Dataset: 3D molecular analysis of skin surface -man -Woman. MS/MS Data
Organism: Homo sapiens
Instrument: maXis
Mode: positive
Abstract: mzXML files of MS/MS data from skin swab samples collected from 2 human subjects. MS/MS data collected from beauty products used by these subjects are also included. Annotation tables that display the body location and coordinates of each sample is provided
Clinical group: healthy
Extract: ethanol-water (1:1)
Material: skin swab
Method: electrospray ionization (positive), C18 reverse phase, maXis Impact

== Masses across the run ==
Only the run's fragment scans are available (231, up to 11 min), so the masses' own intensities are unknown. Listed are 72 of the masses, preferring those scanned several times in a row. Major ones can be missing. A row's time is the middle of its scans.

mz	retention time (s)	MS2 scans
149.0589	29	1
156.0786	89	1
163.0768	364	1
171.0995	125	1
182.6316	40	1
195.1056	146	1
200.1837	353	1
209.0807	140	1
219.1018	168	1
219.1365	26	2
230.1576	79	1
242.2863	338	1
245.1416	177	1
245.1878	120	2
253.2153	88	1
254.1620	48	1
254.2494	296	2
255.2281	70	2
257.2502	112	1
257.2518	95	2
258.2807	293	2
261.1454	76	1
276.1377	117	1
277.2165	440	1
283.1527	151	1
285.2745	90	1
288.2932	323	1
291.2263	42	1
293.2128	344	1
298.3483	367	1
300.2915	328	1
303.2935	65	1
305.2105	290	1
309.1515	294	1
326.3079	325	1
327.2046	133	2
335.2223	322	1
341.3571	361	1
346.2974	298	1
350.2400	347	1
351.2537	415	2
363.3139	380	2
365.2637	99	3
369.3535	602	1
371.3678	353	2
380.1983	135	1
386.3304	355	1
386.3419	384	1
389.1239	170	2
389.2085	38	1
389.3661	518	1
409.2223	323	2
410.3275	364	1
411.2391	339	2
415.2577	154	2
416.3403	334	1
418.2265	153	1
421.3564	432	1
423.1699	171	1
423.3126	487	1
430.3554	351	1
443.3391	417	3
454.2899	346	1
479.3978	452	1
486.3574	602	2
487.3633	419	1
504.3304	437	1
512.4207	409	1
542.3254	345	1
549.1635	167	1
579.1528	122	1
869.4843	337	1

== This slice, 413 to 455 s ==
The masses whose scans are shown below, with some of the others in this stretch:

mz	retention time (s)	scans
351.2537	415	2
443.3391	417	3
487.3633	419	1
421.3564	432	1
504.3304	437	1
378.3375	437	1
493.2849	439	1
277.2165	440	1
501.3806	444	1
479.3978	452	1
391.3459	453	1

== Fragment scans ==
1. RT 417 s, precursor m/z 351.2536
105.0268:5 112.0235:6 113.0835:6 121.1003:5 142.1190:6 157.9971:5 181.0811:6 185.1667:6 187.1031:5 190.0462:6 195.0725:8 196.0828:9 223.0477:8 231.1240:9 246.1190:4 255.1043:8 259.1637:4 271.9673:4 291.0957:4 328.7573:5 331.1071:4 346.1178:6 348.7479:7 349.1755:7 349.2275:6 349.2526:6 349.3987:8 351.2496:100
Tentative composition C19H36NaO4+. Another ion of the same compound would help confirm this.

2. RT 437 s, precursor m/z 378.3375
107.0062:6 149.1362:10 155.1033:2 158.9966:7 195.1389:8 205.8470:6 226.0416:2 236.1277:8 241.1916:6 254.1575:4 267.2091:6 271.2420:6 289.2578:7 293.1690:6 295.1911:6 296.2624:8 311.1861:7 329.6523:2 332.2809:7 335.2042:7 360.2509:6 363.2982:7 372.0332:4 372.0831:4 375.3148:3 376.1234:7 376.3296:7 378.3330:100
Tentative composition C22H45NNaO2+. Another ion of the same compound would help confirm this.

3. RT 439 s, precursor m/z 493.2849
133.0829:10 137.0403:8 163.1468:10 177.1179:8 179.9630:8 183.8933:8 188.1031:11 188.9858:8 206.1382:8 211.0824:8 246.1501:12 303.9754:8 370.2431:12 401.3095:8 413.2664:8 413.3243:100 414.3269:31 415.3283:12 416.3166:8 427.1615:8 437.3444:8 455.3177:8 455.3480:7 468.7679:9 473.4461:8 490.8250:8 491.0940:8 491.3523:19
Tentative composition C22H46NaO8S+. Another ion of the same compound would help confirm this. Confidence 0.61.
Annotated peaks: 211.0824 C7H15O7+; 413.2664 C21H42NaO4S+; 413.3243 C22H46NaO5+

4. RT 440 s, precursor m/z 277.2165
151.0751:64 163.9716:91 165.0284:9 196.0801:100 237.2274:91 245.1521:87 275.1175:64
Tentative composition C16H30NaO2+. Another ion of the same compound would help confirm this. Some main peaks are unassigned, so the spectrum may be mixed.

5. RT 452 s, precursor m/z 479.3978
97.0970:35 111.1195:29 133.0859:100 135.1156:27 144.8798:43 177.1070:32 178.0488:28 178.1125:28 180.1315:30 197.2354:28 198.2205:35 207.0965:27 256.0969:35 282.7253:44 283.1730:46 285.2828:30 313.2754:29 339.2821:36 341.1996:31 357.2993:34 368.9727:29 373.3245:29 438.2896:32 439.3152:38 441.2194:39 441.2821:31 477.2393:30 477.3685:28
Tentative composition C26H55O7+. Another ion of the same compound would help confirm this. Some main peaks are unassigned, so the spectrum may be mixed.

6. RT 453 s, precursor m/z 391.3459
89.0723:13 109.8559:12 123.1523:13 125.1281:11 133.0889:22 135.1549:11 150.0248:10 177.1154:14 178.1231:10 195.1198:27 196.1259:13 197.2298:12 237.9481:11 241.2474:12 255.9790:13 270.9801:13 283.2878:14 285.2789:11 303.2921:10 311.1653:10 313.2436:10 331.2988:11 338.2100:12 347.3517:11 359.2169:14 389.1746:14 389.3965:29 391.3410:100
Tentative composition C22H47O5+. This scan alone may not settle the call. Some main peaks are unassigned, so the spectrum may be mixed.

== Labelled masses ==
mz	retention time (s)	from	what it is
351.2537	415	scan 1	tentatively C19H36NaO4+
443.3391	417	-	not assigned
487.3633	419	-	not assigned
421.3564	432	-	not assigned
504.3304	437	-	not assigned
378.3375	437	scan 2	tentatively C22H45NNaO2+
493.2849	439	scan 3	tentatively C22H46NaO8S+
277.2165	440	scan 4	tentatively C16H30NaO2+ (the spectrum may be mixed)
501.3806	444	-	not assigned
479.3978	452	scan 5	tentatively C26H55O7+ (the spectrum may be mixed)
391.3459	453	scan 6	tentatively C22H47O5+ (the spectrum may be mixed)